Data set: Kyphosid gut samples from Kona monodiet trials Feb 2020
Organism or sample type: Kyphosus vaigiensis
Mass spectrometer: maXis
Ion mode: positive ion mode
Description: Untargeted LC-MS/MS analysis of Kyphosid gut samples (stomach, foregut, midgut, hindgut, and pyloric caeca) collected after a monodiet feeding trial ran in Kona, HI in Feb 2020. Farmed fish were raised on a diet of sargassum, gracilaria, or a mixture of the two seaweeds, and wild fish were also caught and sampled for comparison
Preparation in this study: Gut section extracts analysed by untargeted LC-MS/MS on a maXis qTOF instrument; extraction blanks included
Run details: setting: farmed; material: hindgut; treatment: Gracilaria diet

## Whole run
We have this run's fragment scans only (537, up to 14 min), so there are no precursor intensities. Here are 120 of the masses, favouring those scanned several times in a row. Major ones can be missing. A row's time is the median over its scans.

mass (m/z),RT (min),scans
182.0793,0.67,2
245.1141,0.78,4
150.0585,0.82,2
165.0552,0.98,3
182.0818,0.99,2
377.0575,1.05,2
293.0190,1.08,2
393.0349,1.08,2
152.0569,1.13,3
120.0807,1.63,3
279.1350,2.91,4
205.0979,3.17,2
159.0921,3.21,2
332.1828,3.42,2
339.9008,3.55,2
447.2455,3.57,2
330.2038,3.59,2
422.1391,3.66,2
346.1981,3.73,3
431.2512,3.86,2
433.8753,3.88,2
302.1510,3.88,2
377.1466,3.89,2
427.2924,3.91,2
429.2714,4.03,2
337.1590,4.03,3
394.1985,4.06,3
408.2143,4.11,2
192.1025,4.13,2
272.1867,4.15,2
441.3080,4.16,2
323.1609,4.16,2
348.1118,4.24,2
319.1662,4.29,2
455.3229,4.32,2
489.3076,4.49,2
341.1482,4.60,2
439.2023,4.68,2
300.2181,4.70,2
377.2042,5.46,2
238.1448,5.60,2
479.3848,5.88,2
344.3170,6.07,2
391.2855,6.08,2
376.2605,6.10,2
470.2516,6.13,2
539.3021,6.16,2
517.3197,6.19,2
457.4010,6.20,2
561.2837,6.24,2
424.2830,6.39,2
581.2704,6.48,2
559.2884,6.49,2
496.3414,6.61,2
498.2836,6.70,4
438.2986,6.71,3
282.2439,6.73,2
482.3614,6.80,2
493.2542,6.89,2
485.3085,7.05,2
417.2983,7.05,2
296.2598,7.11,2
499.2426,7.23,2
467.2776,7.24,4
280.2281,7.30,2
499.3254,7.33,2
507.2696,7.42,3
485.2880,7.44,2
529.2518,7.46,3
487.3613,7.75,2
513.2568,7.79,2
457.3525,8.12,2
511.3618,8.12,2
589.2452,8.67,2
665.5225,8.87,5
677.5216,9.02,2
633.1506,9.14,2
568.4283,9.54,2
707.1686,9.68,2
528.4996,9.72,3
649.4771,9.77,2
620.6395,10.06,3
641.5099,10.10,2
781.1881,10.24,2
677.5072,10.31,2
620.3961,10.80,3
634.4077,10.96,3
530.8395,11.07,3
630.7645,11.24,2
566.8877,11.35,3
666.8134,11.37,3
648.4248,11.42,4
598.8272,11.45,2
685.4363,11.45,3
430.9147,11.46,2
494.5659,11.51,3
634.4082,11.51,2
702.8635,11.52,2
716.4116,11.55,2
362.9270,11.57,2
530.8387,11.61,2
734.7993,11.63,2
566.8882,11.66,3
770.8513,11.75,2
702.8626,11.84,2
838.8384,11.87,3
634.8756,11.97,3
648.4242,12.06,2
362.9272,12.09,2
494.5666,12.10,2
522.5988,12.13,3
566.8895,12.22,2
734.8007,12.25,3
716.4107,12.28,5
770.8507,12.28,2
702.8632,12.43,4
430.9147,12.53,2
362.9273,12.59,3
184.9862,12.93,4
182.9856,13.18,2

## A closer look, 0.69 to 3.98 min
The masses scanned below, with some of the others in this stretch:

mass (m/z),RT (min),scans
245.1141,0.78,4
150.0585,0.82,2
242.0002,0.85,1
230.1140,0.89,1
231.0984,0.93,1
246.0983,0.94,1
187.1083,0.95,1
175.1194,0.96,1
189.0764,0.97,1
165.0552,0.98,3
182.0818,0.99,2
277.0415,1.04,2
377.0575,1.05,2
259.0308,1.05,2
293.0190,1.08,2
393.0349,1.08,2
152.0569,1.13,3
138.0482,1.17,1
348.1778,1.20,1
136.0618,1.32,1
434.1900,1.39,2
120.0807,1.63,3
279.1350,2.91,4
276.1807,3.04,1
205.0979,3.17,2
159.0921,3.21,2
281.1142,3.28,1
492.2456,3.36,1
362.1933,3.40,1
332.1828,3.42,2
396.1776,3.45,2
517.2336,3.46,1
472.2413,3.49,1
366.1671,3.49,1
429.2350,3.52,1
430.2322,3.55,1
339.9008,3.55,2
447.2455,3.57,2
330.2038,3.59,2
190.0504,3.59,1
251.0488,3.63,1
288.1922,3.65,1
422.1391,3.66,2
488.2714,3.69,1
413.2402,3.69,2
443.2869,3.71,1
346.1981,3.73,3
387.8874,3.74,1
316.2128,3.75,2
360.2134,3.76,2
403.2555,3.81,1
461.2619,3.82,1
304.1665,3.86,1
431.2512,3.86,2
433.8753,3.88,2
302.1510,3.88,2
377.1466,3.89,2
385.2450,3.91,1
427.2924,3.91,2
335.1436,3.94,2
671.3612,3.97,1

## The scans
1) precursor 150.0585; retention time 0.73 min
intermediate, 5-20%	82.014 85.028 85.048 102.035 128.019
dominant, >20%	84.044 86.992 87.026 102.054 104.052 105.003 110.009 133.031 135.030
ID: Ion formula C5H12NO2S+; adduct and structure open.
Peaks:
133.031: C5H9O2S+ (loss of NH3)
104.052: C4H10NS+ (loss of CH2O2)
102.054: C4H8NO2+ (loss of CH4S)
87.026: C4H7S+ (loss of CH5NO2)
85.028: C4H5O2+
84.044: C4H6NO+

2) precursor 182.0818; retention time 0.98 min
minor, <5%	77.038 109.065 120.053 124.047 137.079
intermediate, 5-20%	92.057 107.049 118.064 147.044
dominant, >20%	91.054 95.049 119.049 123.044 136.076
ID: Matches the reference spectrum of Tyrosine. Formula C9H11NO3, ion [M+H]+, structure NC(Cc1ccc(O)cc1)C(=O)O.
Peaks:
147.044: C9H7O2+ (loss of H2O + NH3)
136.076: C8H10NO+ tyrosine immonium
123.044: C7H7O2+ (loss of C2H5NO)
119.049: C8H7O+ (loss of CH5NO2)
118.064: C8H8N+ (loss of CH2O2 + H2O)
109.065: C7H9O+ (loss of C2H3NO2)
107.049: C7H7O+ hydroxybenzyl
95.049: C6H7O+ (loss of C3H5NO2)
91.054: C7H7+ benzyl/tropylium
77.038: C6H5+ phenyl

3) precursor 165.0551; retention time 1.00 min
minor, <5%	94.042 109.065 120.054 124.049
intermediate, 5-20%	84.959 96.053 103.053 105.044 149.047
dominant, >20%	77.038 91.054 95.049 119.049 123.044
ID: Appears at about the same time as scan 2, and the two masses fit one molecule, C9H11NO3, as [M+H]+ there and [M+H-NH3]+ here. That would make the ion C9H9O3+.
Peaks:
123.044: C7H7O2+ (loss of C2H2O)
119.049: C8H7O+ (loss of CH2O2)
103.053: C8H7+ (loss of CH2O3)
95.049: C6H7O+ (loss of C3H2O2)
91.054: C7H7+ (loss of C2H2O3)
77.038: C6H5+ (loss of C3H4O3)

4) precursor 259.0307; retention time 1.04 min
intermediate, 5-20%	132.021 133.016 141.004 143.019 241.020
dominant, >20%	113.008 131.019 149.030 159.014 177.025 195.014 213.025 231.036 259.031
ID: Mass differences fit H2O to 241.020, CO to 231.036, CH2O2 to 213.025, CH2O2 + H2O to 195.014.

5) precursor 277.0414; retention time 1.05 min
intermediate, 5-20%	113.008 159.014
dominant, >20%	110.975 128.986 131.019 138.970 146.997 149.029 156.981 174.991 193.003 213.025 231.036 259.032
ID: Mass differences fit CH2O2 to 231.036, CH2O2 + H2O to 213.025.

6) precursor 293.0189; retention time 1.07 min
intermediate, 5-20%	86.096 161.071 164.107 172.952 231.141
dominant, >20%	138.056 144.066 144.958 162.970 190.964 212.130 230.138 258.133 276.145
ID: Fragments with one fitting formula: 144.066 C6H10NO3+, 138.056 C7H8NO2+, 86.096 C5H12N+.

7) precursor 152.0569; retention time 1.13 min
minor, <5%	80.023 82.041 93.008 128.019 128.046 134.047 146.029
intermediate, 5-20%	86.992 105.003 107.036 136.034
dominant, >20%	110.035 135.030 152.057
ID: Neutral formula C5H5N5O ([M+H]+); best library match guanine, SMILES Nc1nc(=O)c2[nH]cnc2[nH]1. Alternative with the same formula: Isoguanine (Nc1nc(=O)[nH]c2nc[nH]c12).
Peaks:
152.057: C5H6N5O+ (precursor)
135.030: C5H3N4O+ (loss of NH3)
110.035: C4H4N3O+ (loss of CH2N2)

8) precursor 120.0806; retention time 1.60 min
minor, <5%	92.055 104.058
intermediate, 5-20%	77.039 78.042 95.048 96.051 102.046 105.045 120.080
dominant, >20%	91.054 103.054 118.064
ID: Ion formula C8H10N+; adduct and structure open.
Peaks:
120.080: C8H10N+ (precursor)
103.054: C8H7+ (loss of NH3)
91.054: C7H7+ (loss of CH3N)
77.039: C6H5+ (loss of C2H5N)

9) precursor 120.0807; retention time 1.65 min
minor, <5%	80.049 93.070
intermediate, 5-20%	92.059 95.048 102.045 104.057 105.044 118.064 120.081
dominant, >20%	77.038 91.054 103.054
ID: Ion formula C8H10N+; adduct and structure open.
Peaks:
120.081: C8H10N+ (precursor)
103.054: C8H7+ (loss of NH3)
91.054: C7H7+ (loss of CH3N)
77.038: C6H5+ (loss of C2H5N)

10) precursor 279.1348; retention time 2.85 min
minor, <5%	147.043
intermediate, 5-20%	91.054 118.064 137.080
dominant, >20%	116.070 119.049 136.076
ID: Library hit: tyrosyl-proline; C14H18N2O4; [M+H]+; NC(Cc1ccc(O)cc1)C(=O)N1CCCC1C(=O)O.
Peaks:
136.076: C8H10NO+ tyrosine immonium
119.049: C8H7O+
116.070: C5H10NO2+
91.054: C7H7+ benzyl/tropylium

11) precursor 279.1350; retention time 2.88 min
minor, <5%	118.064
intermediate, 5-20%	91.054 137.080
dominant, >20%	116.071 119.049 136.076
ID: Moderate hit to tyrosyl-proline, NC(Cc1ccc(O)cc1)C(=O)N1CCCC1C(=O)O; C14H18N2O4 as [M+H]+. The formula is firmer than the structure.
Peaks:
136.076: C8H10NO+
119.049: C8H7O+
118.064: C8H8N+
116.071: C5H10NO2+
91.054: C7H7+

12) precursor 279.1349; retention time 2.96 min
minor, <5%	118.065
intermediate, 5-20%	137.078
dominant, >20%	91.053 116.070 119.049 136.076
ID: C14H18N2O4, [M+H]+: tyrosyl-proline or an isomer (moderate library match). NC(Cc1ccc(O)cc1)C(=O)N1CCCC1C(=O)O.
Peaks:
136.076: C8H10NO+
119.049: C8H7O+
118.065: C8H8N+
116.070: C5H10NO2+
91.053: C7H7+

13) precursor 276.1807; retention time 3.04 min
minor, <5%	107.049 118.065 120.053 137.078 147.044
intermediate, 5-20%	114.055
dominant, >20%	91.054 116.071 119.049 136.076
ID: Candidate ion formulas, none certain: C13H26NO5+ 0.88. If C13H26NO5+: assigned product ions: 147.044 C9H7O2+, 136.076 C8H10NO+, 119.049 C8H7O+, 116.071 C5H10NO2+, 114.055 C5H8NO2+, 91.054 C7H7+.

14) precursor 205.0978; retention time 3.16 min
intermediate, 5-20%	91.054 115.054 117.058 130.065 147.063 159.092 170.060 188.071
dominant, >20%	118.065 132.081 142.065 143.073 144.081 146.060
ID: Neutral formula C11H12N2O2 ([M+H]+); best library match Tryptophan, SMILES NC(Cc1c[nH]c2ccccc12)C(=O)O.
Peaks:
188.071: C11H10NO2+ (loss of NH3)
170.060: C11H8NO+ (loss of H2O + NH3)
159.092: C10H11N2+ tryptophan immonium
146.060: C9H8NO+ (loss of C2H5NO)
144.081: C10H10N+ (loss of CH3NO2)
143.073: C10H9N+•
142.065: C10H8N+ (loss of CH5NO2)
132.081: C9H10N+ (loss of C2H3NO2)
130.065: C9H8N+ indolylmethyl (quinolinium)
118.065: C8H8N+ (loss of C3H5NO2)
115.054: C9H7+ (loss of C2H6N2O2)
91.054: C7H7+

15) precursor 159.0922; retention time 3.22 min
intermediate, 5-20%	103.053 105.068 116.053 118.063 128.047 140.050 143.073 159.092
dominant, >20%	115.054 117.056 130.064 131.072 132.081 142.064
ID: C10H11N2+; most likely C10H10N2 as [M+H]+. No structure assigned.
Peaks:
159.092: C10H11N2+ (precursor)
142.064: C10H8N+ (loss of NH3)
132.081: C9H10N+ (loss of HCN)
130.064: C9H8N+ (loss of CH3N)
117.056: C8H7N+•
115.054: C9H7+ (loss of CH4N2)
Ranked candidates for C10H10N2 [M+H]+:
1,2,3,4-tetrahydropyrrolo[2,3-b]indole, c1ccc2c3c([nH]c2c1)NCC3 (0.39)
3-(aziridin-2-yl)-1H-indole, c1ccc2c(C3CN3)c[nH]c2c1 (0.10)
2-(1H-indol-3-yl)ethanimine, N=CCc1c[nH]c2ccccc12 (0.06)
other (0.45)

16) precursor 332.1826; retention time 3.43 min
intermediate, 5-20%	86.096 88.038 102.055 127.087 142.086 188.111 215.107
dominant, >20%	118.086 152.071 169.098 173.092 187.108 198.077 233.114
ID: C14H26N3O6+; most likely C14H25N3O6 as [M+H]+. No structure assigned.
Peaks:
233.114: C9H17N2O5+ (loss of C5H9NO)
198.077: C12H10N2O+•
187.108: C8H15N2O3+
173.092: C7H13N2O3+
169.098: C8H13N2O2+
152.071: C8H10NO2+
142.086: C7H12NO2+
127.087: C6H11N2O+
118.086: C5H12NO2+
102.055: C4H8NO2+
86.096: C5H12N+
Ranked candidates for C14H25N3O6 [M+H]+:
Asp-Val-Val, CC(C)C(NC(=O)C(NC(=O)C(N)CC(=O)O)C(C)C)C(=O)O (0.11)
other (0.89)

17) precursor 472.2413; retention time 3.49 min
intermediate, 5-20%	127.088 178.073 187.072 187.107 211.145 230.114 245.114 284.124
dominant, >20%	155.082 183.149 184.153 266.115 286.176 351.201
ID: Unknown.

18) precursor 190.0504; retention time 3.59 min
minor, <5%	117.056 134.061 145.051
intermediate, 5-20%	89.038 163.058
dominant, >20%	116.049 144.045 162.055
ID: Neutral formula C10H7NO3 ([M+H]+); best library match Kynurenic acid, SMILES O=C(O)c1cc(=O)c2ccccc2[nH]1. Ambiguous: 1-oxo-1,2-dihydroisoquinoline-3-carboxylic acid (O=C(O)c1cc2ccccc2c(=O)[nH]1) fits too.
Peaks:
162.055: C9H8NO2+ (loss of CO)
144.045: C9H6NO+ (loss of CH2O2)
134.061: C8H8NO+ (loss of C2O2)
116.049: C8H6N+ (loss of C2H2O3)
89.038: C7H5+

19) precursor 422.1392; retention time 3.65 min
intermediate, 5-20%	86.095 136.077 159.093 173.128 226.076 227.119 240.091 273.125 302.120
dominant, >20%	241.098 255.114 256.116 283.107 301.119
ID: C19H24N3O6S+; most likely C19H23N3O6S as [M+H]+. No structure assigned. Class: Carboxylic acids and derivatives.
Peaks:
301.119: C16H17N2O4+
283.107: C16H15N2O3+
273.125: C15H17N2O3+
255.114: C15H15N2O2+
241.098: C14H13N2O2+
240.091: C11H16N2O2S+•
227.119: C14H15N2O+
226.076: C10H14N2O2S+•
173.128: C8H17N2O2+

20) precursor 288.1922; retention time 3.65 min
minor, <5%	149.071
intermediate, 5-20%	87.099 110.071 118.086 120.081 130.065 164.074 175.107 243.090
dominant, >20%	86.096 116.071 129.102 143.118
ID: C13H26N3O4+; most likely C13H25N3O4 as [M+H]+. No structure assigned. Class: Polypeptides.
Peaks:
175.107: C7H15N2O3+
149.071: C8H9N2O+
143.118: C7H15N2O+
130.065: C9H8N+
129.102: C6H13N2O+
120.081: C8H10N+
118.086: C5H12NO2+
116.071: C5H10NO2+
110.071: C5H8N3+
86.096: C5H12N+
Ranked candidates for C13H25N3O4 [M+H]+:
Leu-Gly-Val, CC(C)CC(N)C(=O)NCC(=O)NC(C(=O)O)C(C)C (0.28)
Ile-Gly-Val, CCC(C)C(N)C(=O)NCC(=O)NC(C(=O)O)C(C)C (0.17)
other (0.55)

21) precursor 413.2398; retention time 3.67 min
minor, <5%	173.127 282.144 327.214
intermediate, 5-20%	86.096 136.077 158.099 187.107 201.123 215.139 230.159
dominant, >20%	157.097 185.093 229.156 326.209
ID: C19H33N4O6+; most likely C19H32N4O6 as [M+H]+. No structure assigned.
Peaks:
282.144: C13H20N3O4+
229.156: C11H21N2O3+
215.139: C10H19N2O3+
201.123: C9H17N2O3+
187.107: C8H15N2O3+
173.127: C8H17N2O2+
157.097: C7H13N2O2+
86.096: C5H12N+
Ranked candidates for C19H32N4O6 [M+H]+:
CCC(C)C(NC(=O)C1CCCN1C(=O)C1CCCN1C(=O)C(N)CO)C(=O)O (in silico) (0.07)
CC(C)CC(NC(=O)C1CCCN1C(=O)C1CCCN1C(=O)C(N)CO)C(=O)O (in silico) (0.06)
other (0.87)

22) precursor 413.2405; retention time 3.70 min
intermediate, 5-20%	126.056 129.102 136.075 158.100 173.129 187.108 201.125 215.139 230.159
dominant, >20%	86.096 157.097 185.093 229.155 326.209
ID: C19H33N4O6+; most likely C19H32N4O6 as [M+H]+. No structure assigned.
Peaks:
229.155: C11H21N2O3+
215.139: C10H19N2O3+
201.125: C12H15N3+•
187.108: C8H15N2O3+
185.093: C8H13N2O3+
173.129: C8H17N2O2+
157.097: C7H13N2O2+
136.075: C8H10NO+
129.102: C6H13N2O+
126.056: C6H8NO2+
86.096: C5H12N+
Ranked candidates for C19H32N4O6 [M+H]+:
CCC(C)C(NC(=O)C1CCCN1C(=O)C1CCCN1C(=O)C(N)CO)C(=O)O (in silico) (0.07)
CC(C)CC(NC(=O)C1CCCN1C(=O)C1CCCN1C(=O)C(N)CO)C(=O)O (in silico) (0.06)
other (0.87)

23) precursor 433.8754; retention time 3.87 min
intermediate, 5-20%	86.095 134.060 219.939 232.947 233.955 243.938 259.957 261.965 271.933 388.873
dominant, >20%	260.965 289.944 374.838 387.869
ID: Ion formula C14H10BrClNO2S3+; adduct and structure open.
Peaks:
387.869: C13H8BrClNS3+ (loss of CH2O2)
374.838: C12H5BrClOS3+ (loss of C2H5NO)
271.933: C10H9BrS2+•
233.955: C10H5BrNO+
134.060: C8H8NO+

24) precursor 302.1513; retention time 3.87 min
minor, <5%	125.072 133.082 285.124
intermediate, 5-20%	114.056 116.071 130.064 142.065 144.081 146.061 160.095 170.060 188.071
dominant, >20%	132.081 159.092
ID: [M+H]+ of C16H19N3O3. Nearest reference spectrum trp-pro, NC(Cc1c[nH]c2ccccc12)C(=O)N1CCCC1C(=O)O; the fit is partial, so an isomer is as likely.
Peaks:
285.124: C16H17N2O3+ (loss of NH3)
170.060: C11H8NO+
159.092: C10H11N2+
144.081: C10H10N+
132.081: C9H10N+

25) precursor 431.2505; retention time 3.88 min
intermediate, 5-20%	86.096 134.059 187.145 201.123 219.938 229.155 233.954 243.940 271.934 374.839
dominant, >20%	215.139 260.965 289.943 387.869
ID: Ion formula probably C19H35N4O7+. This scan alone may not settle the call. Much of the strong signal is not assigned to this ion.

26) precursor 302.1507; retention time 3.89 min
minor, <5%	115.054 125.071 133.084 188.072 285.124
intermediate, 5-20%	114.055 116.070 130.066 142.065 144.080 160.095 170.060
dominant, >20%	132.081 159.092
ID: Formula C16H19N3O3, ion [M+H]+. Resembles trp-pro (NC(Cc1c[nH]c2ccccc12)C(=O)N1CCCC1C(=O)O) but not peak for peak; possibly an isomer.
Peaks:
285.124: C16H17N2O3+ (loss of NH3)
170.060: C11H8NO+
159.092: C10H11N2+
144.080: C10H10N+
132.081: C9H10N+

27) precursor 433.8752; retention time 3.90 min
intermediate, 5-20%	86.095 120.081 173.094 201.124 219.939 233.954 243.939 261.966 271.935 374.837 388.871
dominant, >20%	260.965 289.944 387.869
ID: Ion formula C14H10BrClNO2S3+; adduct and structure open. Class: Carboxylic acids and derivatives.
Peaks:
387.869: C13H8BrClNS3+ (loss of CH2O2)
374.837: C12H5BrClOS3+ (loss of C2H5NO)
233.954: C10H5BrNO+

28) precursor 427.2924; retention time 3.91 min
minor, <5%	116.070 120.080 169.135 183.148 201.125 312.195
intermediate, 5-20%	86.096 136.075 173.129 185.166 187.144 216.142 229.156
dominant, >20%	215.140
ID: C21H39N4O5+; most likely C21H38N4O5 as [M+H]+. No structure assigned. Class: Polypeptides.
Peaks:
229.156: C14H19N3+•
215.140: C10H19N2O3+
187.144: C9H19N2O2+
185.166: C10H21N2O+
173.129: C8H17N2O2+
136.075: C8H10NO+
86.096: C5H12N+
Ranked candidates for C21H38N4O5 [M+H]+:
CC(C)CC(NC(=O)C(N)C(C)C)C(=O)N1CCCC1C(=O)NC(C(=O)O)C(C)C (0.07)
CCC(C)C(NC(=O)C(N)C(C)C)C(=O)N1CCCC1C(=O)NC(C(=O)O)C(C)C (in silico) (0.03)
CC(C)CC(N)C(=O)NC(C(=O)N1CCCC1C(=O)NC(C(=O)O)C(C)C)C(C)C (in silico) (0.03)
other (0.87)

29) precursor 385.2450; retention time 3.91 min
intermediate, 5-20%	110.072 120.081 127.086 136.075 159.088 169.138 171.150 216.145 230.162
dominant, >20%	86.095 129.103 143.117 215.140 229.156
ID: C18H33N4O5+; most likely C18H32N4O5 as [M+H]+. No structure assigned.

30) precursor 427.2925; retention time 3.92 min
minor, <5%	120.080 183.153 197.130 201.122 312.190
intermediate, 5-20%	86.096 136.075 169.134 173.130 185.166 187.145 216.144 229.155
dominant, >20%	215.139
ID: C21H39N4O5+; most likely C21H38N4O5 as [M+H]+. No structure assigned. Class: Polypeptides.
Peaks:
229.155: C11H21N2O3+
215.139: C10H19N2O3+
185.166: C10H21N2O+
169.134: C9H17N2O+
136.075: C8H10NO+
86.096: C5H12N+
Ranked candidates for C21H38N4O5 [M+H]+:
CC(C)CC(NC(=O)C(N)C(C)C)C(=O)N1CCCC1C(=O)NC(C(=O)O)C(C)C (0.07)
CCC(C)C(NC(=O)C(N)C(C)C)C(=O)N1CCCC1C(=O)NC(C(=O)O)C(C)C (in silico) (0.03)
CC(C)CC(N)C(=O)NC(C(=O)N1CCCC1C(=O)NC(C(=O)O)C(C)C)C(C)C (in silico) (0.03)
other (0.87)

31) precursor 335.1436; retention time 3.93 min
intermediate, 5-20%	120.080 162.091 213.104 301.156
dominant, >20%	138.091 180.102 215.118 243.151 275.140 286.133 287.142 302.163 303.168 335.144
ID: Mass differences fit H2S to 301.156. Candidate ion formulas, none certain: C17H23N2O3S+ 0.58. Top candidate: [M+H]+ of C17H22N2O3S. If C17H23N2O3S+: fragments: 301.156 C17H21N2O3+, 275.140 C15H19N2O3+, 215.118 C13H15N2O+, 180.102 C10H14NO2+, 162.091 C10H12NO+, 138.091 C8H12NO+, 120.080 C8H10N+.

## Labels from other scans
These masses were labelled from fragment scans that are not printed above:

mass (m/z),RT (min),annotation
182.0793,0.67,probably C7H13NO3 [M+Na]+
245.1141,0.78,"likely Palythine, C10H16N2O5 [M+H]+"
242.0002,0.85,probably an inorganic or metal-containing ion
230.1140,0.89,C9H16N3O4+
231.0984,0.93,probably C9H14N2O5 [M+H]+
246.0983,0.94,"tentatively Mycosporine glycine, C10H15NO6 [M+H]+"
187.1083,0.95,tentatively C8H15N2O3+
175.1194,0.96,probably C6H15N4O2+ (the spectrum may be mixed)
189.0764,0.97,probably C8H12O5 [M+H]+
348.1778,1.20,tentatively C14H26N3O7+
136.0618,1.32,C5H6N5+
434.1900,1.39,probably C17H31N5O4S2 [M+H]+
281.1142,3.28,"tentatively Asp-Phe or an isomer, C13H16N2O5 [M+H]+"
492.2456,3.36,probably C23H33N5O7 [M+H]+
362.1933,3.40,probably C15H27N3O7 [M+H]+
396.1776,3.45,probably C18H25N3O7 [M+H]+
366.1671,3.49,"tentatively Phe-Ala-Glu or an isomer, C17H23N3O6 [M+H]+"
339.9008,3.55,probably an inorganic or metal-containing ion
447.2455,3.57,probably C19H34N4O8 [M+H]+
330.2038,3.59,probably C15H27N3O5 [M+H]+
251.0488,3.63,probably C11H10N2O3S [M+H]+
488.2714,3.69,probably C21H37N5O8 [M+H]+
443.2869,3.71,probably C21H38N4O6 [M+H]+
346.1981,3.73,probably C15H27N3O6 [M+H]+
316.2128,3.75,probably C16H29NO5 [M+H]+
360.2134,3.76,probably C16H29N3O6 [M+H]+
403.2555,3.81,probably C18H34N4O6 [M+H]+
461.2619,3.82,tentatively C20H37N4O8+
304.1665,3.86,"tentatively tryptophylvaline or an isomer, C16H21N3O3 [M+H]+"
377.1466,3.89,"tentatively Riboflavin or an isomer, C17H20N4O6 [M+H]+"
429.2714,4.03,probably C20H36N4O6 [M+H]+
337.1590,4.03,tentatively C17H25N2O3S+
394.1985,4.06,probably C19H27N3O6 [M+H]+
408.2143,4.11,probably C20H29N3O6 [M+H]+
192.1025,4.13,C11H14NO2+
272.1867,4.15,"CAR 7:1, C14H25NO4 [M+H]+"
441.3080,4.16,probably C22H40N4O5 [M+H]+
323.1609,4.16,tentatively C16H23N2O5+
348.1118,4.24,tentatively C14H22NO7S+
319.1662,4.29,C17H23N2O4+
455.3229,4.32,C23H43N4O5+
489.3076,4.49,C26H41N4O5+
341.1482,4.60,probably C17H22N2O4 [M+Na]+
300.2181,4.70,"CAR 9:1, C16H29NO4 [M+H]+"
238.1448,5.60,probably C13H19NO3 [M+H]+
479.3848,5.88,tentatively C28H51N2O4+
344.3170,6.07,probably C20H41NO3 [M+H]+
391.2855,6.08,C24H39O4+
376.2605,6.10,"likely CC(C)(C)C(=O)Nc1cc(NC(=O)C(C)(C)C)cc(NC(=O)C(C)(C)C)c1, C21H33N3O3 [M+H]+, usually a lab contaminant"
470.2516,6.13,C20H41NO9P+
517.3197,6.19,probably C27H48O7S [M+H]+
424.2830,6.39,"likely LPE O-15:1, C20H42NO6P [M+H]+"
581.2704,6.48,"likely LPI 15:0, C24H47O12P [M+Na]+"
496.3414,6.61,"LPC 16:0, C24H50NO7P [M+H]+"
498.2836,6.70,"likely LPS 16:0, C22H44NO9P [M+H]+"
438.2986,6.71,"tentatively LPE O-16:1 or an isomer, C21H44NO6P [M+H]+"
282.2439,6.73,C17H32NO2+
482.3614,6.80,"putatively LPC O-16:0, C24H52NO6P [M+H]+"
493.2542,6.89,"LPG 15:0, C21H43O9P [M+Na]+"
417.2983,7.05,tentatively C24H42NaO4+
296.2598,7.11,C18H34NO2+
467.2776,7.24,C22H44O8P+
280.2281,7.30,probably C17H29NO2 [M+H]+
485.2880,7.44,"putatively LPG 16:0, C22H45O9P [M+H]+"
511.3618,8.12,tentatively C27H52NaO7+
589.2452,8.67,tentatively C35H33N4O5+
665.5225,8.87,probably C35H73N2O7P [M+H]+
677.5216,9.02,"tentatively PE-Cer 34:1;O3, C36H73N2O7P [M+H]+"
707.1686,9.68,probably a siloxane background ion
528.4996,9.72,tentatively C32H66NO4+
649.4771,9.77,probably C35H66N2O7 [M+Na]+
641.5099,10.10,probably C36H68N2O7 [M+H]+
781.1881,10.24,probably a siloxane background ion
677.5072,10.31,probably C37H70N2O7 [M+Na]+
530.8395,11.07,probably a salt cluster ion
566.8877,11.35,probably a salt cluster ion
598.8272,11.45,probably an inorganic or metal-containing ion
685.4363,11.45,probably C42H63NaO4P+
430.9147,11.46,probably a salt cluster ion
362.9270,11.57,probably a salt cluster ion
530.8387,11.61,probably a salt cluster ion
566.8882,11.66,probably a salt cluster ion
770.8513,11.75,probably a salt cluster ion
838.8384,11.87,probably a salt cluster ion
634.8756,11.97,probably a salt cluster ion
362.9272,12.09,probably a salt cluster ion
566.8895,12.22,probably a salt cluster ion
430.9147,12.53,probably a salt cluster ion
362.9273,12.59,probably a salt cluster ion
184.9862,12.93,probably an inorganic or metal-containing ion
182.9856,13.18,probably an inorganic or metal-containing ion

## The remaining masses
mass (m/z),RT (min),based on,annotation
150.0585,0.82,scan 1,C5H12NO2S+
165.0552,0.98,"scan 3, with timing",probably [M+H-NH3]+ of the molecule that gives 182.0818 (putatively Tyrosine)
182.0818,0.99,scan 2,"putatively Tyrosine, C9H11NO3 [M+H]+"
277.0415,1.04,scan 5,unlabelled
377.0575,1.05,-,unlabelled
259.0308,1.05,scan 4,unlabelled
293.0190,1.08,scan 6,unlabelled
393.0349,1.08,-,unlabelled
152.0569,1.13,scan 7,"putatively guanine or an isomer, C5H5N5O [M+H]+"
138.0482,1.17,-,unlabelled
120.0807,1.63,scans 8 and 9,C8H10N+
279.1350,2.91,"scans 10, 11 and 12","putatively tyrosyl-proline, C14H18N2O4 [M+H]+"
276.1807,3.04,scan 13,unlabelled
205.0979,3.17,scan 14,"putatively Tryptophan, C11H12N2O2 [M+H]+"
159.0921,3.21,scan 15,probably C10H10N2 [M+H]+
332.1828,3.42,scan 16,probably C14H25N3O6 [M+H]+
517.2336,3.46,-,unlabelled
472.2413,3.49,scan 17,unlabelled
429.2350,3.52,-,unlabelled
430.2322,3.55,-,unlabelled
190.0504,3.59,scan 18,"putatively Kynurenic acid or an isomer, C10H7NO3 [M+H]+"
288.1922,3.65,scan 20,probably C13H25N3O4 [M+H]+
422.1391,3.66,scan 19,probably C19H23N3O6S [M+H]+
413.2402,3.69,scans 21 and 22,probably C19H32N4O6 [M+H]+
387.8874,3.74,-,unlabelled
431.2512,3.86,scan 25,tentatively C19H35N4O7+ (the spectrum may be mixed)
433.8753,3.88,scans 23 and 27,C14H10BrClNO2S3+
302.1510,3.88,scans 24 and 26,"tentatively trp-pro or an isomer, C16H19N3O3 [M+H]+"
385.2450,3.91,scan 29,probably C18H32N4O5 [M+H]+
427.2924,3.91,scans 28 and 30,probably C21H38N4O5 [M+H]+
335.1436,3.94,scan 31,unlabelled
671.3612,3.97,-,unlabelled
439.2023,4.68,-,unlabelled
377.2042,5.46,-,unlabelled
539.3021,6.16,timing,probably [M+Na]+ of the molecule that gives 517.3197 (C27H48O7S)
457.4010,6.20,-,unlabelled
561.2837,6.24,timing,probably [M+2Na-H]+ of the molecule that gives 517.3197 (C27H48O7S)
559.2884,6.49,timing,probably [M+H]+ of the molecule that gives 581.2704 (likely LPI 15:0)
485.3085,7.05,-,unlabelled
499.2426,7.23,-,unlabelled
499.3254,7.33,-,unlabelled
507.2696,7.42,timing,probably [M+Na]+ of the molecule that gives 485.2880 (putatively LPG 16:0)
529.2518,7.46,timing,probably [M+2Na-H]+ of the molecule that gives 485.2880 (putatively LPG 16:0)
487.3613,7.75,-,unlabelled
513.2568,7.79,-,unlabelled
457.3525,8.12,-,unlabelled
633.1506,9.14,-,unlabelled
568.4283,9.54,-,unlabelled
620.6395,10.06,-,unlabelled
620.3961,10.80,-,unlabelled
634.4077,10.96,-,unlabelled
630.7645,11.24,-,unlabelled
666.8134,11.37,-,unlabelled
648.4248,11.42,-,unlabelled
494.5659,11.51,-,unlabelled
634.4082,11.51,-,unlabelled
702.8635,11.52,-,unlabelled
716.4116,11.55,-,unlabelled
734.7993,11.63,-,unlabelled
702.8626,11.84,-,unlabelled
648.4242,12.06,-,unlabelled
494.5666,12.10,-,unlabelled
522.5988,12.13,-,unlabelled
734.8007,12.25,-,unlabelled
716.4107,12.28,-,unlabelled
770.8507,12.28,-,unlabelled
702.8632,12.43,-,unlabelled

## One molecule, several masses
- At 0.99 min, 2 masses probably come from one molecule, putatively Tyrosine (C9H11NO3): 182.0818 [M+H]+ and 165.0552 [M+H-NH3]+.
- At 6.19 min, 3 masses probably come from one molecule, C27H48O7S: 517.3197 [M+H]+, 539.3021 [M+Na]+ and 561.2837 [M+2Na-H]+.
- At 6.48 min, 2 masses probably come from one molecule, likely LPI 15:0 (C24H47O12P): 581.2704 [M+Na]+ and 559.2884 [M+H]+.
- At 7.44 min, 3 masses probably come from one molecule, putatively LPG 16:0 (C22H45O9P): 485.2880 [M+H]+, 507.2696 [M+Na]+ and 529.2518 [M+2Na-H]+.